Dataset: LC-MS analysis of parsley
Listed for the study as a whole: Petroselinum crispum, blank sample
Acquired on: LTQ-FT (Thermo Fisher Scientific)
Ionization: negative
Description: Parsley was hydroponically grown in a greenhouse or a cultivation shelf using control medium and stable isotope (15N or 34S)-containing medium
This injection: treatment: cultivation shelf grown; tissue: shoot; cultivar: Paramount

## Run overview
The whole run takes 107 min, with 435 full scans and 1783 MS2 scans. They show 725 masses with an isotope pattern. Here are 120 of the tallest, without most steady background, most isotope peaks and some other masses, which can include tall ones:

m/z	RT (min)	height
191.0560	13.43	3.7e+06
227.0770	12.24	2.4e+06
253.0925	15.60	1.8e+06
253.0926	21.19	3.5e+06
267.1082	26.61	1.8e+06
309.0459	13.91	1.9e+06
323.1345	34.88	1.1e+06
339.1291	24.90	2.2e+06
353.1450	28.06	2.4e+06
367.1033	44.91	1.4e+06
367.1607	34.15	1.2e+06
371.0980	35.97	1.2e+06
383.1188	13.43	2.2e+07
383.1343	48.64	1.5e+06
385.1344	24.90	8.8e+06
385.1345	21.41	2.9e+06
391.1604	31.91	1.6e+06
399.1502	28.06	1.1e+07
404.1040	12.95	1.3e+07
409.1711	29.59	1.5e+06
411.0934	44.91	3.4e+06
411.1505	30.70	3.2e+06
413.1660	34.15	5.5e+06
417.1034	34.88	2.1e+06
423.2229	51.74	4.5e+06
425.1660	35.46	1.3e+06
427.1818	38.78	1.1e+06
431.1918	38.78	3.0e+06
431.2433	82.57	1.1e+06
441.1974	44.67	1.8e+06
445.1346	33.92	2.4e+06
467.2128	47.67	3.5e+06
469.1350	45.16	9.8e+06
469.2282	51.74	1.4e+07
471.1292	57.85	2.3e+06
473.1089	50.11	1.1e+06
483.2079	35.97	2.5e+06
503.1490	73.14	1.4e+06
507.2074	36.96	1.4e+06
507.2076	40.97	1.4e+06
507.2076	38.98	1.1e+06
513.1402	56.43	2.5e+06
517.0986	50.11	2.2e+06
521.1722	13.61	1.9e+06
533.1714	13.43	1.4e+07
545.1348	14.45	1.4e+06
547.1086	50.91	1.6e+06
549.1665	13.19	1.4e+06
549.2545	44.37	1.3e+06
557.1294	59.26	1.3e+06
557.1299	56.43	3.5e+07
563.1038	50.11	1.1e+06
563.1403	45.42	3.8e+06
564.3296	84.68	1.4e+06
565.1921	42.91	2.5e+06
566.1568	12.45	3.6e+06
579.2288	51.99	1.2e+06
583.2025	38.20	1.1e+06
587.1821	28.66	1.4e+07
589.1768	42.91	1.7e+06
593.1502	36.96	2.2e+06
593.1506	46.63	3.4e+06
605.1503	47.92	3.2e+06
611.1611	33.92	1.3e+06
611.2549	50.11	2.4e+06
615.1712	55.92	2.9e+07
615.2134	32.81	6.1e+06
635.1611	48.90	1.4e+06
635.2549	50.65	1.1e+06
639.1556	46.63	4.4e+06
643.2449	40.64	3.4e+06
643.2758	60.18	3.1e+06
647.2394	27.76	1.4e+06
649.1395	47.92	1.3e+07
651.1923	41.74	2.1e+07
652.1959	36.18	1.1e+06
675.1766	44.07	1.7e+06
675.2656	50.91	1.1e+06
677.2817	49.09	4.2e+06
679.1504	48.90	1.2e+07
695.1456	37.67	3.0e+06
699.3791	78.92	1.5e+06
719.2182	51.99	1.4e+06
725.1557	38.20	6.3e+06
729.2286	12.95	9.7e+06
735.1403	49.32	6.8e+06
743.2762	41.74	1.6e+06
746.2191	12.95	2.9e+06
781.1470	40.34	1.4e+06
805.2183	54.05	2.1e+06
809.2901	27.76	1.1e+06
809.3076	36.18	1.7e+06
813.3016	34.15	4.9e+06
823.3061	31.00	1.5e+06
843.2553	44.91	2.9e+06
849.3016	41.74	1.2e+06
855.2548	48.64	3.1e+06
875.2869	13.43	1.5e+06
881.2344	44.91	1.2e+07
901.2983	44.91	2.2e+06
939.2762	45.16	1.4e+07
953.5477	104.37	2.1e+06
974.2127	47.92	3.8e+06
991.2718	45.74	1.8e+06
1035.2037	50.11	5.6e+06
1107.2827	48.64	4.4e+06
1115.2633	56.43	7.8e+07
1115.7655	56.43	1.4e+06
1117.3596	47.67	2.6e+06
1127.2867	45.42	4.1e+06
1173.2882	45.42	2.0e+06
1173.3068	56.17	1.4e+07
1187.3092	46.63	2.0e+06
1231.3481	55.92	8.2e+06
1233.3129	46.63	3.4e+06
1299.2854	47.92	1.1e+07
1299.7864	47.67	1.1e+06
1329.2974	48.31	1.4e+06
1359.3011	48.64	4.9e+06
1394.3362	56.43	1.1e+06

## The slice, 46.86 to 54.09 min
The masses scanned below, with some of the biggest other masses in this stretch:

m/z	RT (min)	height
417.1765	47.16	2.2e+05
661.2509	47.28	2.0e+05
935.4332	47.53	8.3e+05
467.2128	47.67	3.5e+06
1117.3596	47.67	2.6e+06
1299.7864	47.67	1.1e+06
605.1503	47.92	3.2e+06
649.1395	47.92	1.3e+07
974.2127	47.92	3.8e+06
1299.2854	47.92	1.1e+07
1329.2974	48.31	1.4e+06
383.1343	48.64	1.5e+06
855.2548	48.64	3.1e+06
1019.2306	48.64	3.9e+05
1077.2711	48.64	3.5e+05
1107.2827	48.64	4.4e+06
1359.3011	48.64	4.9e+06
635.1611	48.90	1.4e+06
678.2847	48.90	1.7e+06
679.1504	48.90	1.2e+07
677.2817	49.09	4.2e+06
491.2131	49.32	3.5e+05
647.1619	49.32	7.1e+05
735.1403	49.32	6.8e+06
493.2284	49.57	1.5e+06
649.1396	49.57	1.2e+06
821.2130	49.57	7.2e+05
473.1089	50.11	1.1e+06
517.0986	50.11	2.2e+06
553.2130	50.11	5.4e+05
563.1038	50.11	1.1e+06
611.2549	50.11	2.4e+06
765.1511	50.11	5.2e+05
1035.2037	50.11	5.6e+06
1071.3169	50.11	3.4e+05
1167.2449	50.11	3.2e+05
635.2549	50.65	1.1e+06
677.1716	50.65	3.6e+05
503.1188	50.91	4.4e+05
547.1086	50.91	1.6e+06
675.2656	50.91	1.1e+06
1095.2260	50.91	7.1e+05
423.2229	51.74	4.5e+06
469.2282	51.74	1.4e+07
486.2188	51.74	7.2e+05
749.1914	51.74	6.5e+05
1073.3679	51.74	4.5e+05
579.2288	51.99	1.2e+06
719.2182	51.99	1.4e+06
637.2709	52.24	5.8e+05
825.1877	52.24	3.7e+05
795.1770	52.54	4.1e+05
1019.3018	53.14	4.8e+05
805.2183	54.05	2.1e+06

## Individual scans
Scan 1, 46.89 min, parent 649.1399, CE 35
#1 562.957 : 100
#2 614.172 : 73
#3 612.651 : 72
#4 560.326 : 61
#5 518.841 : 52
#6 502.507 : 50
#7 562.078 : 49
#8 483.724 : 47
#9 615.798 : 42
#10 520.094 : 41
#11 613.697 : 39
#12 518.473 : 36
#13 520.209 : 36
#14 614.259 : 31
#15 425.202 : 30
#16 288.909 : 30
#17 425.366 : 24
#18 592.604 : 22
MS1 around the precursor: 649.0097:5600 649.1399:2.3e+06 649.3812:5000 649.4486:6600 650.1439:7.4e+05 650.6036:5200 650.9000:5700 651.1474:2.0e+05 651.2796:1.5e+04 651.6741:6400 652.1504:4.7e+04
Ion formula probably C29H29O17-. Some main peaks are unassigned, so the spectrum may be mixed.

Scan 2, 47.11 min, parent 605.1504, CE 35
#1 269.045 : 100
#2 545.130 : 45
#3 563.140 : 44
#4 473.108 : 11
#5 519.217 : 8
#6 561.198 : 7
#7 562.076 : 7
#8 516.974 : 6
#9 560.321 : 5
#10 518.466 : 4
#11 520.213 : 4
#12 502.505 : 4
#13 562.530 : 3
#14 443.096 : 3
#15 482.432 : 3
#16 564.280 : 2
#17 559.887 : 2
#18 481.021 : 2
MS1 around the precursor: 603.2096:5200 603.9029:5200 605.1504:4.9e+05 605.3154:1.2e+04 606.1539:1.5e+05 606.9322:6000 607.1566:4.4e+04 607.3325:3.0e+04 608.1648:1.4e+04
Ion formula C28H29O15-; adduct and structure open. This scan alone may not settle the call. Confidence 0.97.

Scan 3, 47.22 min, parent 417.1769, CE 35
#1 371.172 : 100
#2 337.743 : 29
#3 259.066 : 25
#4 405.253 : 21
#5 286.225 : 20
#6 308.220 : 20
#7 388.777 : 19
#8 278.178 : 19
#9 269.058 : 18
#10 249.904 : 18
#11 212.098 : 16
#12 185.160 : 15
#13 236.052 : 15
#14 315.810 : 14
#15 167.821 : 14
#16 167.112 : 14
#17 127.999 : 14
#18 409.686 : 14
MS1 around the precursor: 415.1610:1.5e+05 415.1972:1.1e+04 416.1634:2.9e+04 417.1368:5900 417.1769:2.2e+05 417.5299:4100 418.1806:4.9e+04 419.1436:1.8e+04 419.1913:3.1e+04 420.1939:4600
Fragments: 371.172 C18H27O8-, 259.066 C7H15O10-. Ion formula probably C19H29O10-. Some main peaks are unassigned, so the spectrum may be mixed.

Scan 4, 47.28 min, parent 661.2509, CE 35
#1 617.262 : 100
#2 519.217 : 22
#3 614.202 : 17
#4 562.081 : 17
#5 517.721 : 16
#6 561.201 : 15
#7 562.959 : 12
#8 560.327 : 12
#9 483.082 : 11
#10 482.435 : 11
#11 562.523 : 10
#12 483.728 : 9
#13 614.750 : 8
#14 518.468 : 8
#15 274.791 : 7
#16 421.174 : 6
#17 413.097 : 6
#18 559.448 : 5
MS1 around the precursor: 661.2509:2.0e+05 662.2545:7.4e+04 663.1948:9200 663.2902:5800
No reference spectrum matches. Formula candidates: C34H37N4O10-, score 0.09. Mass differences fit CO2 to 617.262.

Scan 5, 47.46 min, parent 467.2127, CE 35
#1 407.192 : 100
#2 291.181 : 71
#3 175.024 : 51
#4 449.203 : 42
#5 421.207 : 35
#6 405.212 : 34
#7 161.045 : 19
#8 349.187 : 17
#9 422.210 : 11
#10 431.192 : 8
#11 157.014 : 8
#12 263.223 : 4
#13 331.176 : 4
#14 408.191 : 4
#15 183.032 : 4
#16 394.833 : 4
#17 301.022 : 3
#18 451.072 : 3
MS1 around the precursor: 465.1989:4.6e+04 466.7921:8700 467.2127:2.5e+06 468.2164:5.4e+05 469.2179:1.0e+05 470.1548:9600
Assigned product ions: 449.203 C20H33O11-, 407.192 C18H31O10-, 291.181 C14H27O6-, 175.024 C6H7O6-. Ion formula C20H35O12-; adduct and structure open. Confidence 1.00. Class: Fatty Acyls.

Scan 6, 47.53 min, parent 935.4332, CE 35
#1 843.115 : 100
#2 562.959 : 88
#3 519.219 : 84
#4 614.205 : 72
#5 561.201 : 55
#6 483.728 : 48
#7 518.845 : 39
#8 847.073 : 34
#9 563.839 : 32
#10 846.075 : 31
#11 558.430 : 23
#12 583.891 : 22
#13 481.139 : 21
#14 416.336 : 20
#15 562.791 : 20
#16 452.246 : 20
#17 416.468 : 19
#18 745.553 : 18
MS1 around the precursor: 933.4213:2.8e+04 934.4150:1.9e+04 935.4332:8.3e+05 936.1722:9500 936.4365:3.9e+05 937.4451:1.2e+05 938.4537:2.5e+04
Ion formula C40H71O24-; adduct and structure open. This ion alone may not settle the call. Some main peaks are unassigned, so the spectrum may be mixed.

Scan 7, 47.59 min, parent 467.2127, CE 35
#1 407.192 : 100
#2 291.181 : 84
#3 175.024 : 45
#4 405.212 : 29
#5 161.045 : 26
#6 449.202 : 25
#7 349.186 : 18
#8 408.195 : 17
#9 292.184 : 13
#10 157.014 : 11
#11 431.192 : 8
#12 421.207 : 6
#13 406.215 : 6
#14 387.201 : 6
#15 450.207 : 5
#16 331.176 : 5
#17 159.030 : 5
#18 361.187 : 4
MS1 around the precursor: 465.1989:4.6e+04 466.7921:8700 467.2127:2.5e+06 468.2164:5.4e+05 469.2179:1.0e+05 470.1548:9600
Fragments: 407.192 C18H31O10-, 291.181 C14H27O6-, 175.024 C6H7O6-. Ion formula C20H35O12-; adduct and structure open. Confidence 1.00. Class: Fatty Acyls.

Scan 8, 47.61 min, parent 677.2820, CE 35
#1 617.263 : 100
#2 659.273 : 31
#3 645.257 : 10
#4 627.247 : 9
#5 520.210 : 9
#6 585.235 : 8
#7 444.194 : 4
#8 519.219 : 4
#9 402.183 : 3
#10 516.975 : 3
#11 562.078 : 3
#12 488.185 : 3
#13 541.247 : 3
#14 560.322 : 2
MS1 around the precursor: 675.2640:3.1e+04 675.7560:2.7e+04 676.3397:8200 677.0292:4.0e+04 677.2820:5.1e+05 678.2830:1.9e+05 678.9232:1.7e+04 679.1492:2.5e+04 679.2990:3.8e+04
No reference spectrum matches. Formula candidates: C35H41N4O10-, score 0.32. Mass differences fit H2O to 659.273, C2H4O2 to 617.263.

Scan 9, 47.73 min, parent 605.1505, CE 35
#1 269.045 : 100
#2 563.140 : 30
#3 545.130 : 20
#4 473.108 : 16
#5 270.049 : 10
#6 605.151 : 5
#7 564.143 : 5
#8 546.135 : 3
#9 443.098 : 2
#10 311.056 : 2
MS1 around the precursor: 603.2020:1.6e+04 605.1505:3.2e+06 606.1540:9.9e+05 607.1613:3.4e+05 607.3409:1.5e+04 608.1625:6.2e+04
Assigned ions: 563.140 C26H27O14-, 269.045 C15H9O5-. Ion formula C28H29O15-; adduct and structure open. Confidence 1.00.

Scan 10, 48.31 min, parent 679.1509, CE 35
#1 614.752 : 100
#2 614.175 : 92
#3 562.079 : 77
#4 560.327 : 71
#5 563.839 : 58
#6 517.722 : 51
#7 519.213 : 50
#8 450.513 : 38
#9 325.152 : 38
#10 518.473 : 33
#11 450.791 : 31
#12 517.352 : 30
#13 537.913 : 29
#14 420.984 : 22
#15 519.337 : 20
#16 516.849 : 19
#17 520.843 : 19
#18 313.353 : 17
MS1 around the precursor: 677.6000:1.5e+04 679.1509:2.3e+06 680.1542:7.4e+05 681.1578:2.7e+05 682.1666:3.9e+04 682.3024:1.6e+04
Ion formula probably C30H31O18-. Some main peaks are unassigned, so the spectrum may be mixed.

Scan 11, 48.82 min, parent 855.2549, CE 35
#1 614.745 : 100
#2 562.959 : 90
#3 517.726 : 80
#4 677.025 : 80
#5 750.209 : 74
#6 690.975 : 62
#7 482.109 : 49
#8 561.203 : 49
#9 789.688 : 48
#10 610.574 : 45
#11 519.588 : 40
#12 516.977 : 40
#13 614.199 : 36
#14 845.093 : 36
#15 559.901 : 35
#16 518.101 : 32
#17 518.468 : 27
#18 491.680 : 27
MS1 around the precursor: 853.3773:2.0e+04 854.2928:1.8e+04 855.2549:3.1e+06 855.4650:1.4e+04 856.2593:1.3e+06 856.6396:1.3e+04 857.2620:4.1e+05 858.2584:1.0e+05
Ion formula probably C38H47O22-. Some main peaks are unassigned, so the spectrum may be mixed.

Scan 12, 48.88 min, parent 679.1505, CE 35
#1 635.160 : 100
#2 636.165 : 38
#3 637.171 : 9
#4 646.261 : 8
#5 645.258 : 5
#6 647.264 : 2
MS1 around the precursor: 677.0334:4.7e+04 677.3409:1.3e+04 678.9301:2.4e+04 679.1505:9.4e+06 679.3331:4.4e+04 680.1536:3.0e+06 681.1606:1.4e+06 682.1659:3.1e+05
Ion formula C30H31O18-; adduct and structure open. Confidence 0.97.
Candidates for C30H32O18 [M-H]-, with the chance of each: 10% Kaempferol 3-(6G-malonylneohesperidoside), CC1OC(OC2C(Oc3c(-c4ccc(O)cc4)oc4cc(O)cc(O)c4c3=O)OC(COC(=O)CC(=O)O)C(O)C2O)C(O)C(O)C1O; 4% Luteolin 7-(6''-malonylneohesperidoside), CC1OC(OC2C(Oc3cc(O)c4c(=O)cc(-c5ccc(O)c(O)c5)oc4c3)OC(COC(=O)CC(=O)O)C(O)C2O)C(O)C(O)C1O; 86% none of these

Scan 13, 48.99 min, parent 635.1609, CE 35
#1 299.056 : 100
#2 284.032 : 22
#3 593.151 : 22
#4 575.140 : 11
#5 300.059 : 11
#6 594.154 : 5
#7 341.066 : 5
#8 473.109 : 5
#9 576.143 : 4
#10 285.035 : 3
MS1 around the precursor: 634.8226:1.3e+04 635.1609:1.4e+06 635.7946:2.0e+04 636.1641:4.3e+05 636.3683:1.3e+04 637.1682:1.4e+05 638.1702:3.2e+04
Elutes with scan 12, whose fragments include this mass, so it may be a piece formed before the scan. From this scan alone: Assigned product ions: 593.151 C27H29O15-, 575.140 C27H27O14-, 299.056 C16H11O6-. Ion formula C29H31O16-; adduct and structure open. Confidence 1.00. Class: Flavonoids.

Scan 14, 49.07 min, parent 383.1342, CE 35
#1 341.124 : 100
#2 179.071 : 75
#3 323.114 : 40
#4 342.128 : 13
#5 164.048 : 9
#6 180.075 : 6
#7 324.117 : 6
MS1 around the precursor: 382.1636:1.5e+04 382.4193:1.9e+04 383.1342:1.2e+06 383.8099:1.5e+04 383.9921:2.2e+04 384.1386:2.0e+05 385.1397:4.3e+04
Ion formula C18H23O9-; adduct and structure open. Confidence 0.92.

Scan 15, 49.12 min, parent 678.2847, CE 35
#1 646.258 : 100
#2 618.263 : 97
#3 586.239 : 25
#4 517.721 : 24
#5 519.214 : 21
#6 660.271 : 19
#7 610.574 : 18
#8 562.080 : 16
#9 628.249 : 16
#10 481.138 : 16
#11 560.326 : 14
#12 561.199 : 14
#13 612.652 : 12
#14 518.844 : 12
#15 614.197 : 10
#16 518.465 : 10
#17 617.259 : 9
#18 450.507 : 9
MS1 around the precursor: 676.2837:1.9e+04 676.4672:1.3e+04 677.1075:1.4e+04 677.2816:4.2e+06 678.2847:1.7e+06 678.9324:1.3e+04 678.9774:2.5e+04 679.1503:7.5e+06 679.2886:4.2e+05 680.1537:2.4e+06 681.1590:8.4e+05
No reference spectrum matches. Formula candidates: C37H45NO9P-, score 0.27. Mass differences fit CH4O to 646.258, C2H4O2 to 618.263.

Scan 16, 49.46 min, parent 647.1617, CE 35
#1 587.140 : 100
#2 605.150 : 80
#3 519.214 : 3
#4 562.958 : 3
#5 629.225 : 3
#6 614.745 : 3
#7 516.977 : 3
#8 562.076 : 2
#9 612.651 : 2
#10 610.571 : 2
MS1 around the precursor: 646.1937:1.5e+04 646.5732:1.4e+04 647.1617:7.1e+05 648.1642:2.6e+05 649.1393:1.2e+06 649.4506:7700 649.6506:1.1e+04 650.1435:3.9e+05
Assigned product ions: 605.150 C28H29O15-, 587.140 C28H27O14-. Ion formula C30H31O16-; adduct and structure open. Confidence 0.97.

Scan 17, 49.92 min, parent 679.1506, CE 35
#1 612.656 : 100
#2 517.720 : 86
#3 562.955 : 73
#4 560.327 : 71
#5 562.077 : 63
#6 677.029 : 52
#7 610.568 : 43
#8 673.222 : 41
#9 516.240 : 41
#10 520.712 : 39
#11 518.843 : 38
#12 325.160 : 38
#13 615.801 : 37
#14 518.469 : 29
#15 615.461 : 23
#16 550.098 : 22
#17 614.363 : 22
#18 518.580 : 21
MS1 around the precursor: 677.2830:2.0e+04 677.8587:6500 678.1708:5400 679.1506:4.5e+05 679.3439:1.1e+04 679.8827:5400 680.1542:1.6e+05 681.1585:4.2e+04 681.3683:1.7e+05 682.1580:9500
Ion formula probably C30H31O18-. Some main peaks are unassigned, so the spectrum may be mixed.

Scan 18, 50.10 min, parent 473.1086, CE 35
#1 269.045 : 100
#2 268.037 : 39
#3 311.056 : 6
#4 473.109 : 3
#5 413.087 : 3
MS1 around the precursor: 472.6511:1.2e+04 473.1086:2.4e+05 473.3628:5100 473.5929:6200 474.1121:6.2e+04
Assigned ions: 311.056 C17H11O6-, 269.045 C15H9O5-. Likely formula C23H22O11 ([M-H]-, ion C23H21O11-). Confidence 0.99.

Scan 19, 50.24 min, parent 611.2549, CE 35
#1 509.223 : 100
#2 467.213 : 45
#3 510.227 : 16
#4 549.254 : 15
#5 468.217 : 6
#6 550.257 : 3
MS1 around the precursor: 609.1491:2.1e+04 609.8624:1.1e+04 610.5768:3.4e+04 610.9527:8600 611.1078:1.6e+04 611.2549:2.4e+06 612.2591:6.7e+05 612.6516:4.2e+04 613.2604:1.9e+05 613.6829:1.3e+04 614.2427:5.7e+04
Peaks explained: 549.254 C25H41O13-, 509.223 C22H37O13-, 467.213 C20H35O12-. Ion formula probably C26H43O16-. Confidence 0.65.

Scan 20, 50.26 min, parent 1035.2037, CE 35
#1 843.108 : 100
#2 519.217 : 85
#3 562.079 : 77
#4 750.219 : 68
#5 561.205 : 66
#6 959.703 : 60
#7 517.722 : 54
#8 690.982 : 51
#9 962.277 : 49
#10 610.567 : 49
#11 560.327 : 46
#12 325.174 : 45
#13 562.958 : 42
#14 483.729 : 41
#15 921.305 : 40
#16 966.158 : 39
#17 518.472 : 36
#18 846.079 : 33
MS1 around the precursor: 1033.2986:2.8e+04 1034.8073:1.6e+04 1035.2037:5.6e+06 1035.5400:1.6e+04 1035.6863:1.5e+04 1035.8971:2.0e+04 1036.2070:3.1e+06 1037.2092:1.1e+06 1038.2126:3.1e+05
Ion formula probably C48H43O26-. Some main peaks are unassigned, so the spectrum may be mixed.

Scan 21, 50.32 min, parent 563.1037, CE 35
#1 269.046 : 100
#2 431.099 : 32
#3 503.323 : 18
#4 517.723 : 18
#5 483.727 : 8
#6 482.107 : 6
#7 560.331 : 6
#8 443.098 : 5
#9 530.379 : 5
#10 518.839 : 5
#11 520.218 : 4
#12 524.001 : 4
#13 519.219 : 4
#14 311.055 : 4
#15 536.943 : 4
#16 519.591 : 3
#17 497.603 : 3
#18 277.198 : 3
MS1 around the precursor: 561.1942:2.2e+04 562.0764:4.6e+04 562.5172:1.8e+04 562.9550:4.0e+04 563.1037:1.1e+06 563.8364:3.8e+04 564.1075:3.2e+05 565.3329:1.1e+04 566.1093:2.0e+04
Peaks explained: 443.098 C22H19O10-, 431.099 C21H19O10-, 311.055 C17H11O6-, 269.046 C15H9O5-. Ion formula C25H23O15-; adduct and structure open. Confidence 0.90.

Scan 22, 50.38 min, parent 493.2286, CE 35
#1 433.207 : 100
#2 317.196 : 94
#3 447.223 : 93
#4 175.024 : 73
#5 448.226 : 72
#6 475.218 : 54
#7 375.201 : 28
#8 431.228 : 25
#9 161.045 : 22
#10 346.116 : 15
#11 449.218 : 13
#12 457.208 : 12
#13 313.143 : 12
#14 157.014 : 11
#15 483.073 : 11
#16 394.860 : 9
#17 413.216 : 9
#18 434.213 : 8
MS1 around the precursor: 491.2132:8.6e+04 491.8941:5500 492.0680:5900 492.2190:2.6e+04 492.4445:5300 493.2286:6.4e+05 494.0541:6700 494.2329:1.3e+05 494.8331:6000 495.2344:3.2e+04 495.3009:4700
Assigned product ions: 433.207 C20H33O10-, 317.196 C16H29O6-. Ion formula C22H37O12-; adduct and structure open. Confidence 0.98.

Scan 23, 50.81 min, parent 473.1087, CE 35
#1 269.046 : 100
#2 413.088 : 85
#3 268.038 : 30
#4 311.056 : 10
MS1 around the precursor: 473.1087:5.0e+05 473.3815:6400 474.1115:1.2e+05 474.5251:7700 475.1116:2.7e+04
Fragments: 413.088 C21H17O9-, 311.056 C17H11O6-, 269.046 C15H9O5-. Ion formula C23H21O11-; adduct and structure open. Confidence 1.00.

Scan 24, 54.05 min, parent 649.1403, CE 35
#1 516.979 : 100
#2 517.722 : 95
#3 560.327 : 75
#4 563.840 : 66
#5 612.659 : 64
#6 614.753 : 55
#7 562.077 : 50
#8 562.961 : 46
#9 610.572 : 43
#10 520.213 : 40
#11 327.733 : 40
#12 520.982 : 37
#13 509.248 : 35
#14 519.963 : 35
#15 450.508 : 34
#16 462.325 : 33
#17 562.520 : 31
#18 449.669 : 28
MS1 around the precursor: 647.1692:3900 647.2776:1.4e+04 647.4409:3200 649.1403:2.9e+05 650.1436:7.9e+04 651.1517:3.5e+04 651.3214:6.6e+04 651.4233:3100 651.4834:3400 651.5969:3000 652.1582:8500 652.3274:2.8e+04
Ion formula probably C29H29O17-. Some main peaks are unassigned, so the spectrum may be mixed.

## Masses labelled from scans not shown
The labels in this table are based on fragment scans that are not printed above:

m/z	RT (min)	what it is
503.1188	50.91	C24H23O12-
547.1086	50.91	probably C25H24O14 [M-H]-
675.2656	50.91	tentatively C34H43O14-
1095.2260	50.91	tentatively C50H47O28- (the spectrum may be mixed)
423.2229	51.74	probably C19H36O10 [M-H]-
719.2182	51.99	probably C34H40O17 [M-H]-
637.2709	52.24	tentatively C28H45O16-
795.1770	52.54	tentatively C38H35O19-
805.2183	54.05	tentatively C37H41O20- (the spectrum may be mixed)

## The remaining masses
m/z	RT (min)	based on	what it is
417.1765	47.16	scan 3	tentatively C19H29O10- (the spectrum may be mixed)
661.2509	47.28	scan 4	not assigned
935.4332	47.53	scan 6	probably C40H71O24- (the spectrum may be mixed)
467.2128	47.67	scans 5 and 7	C20H35O12-
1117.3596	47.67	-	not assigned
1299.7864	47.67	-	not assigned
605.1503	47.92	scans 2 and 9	probably C28H29O15-
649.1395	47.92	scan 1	tentatively C29H29O17- (the spectrum may be mixed)
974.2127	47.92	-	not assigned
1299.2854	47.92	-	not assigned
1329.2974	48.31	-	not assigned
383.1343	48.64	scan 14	C18H23O9-
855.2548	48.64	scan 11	tentatively C38H47O22- (the spectrum may be mixed)
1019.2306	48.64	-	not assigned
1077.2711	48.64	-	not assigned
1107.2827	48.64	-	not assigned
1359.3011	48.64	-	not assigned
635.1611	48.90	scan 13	C29H31O16-
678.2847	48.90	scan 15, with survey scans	probably an isotope peak of 677.2817
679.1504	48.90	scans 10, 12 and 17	tentatively C30H31O18- (the spectrum may be mixed)
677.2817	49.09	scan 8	not assigned
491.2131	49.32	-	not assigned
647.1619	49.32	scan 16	C30H31O16-
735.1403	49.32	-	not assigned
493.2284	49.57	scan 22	C22H37O12-
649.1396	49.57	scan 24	tentatively C29H29O17- (the spectrum may be mixed)
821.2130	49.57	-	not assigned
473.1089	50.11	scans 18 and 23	probably C23H22O11 [M-H]-
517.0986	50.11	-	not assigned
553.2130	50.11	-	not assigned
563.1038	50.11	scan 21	C25H23O15-
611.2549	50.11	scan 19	tentatively C26H43O16-
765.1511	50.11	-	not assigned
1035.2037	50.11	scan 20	tentatively C48H43O26- (the spectrum may be mixed)
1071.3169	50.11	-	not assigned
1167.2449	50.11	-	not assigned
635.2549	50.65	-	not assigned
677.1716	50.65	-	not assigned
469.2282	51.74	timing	probably [M+HCOO]- of the molecule that gives 423.2229 (C19H36O10)
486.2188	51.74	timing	probably [M+NO3]- of the molecule that gives 423.2229 (C19H36O10)
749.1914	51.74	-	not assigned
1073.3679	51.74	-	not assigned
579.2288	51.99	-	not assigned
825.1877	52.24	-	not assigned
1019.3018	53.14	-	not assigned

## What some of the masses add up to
- At 51.74 min, 3 masses probably come from one molecule, C19H36O10: 423.2229 [M-H]-, 469.2282 [M+HCOO]- and 486.2188 [M+NO3]-.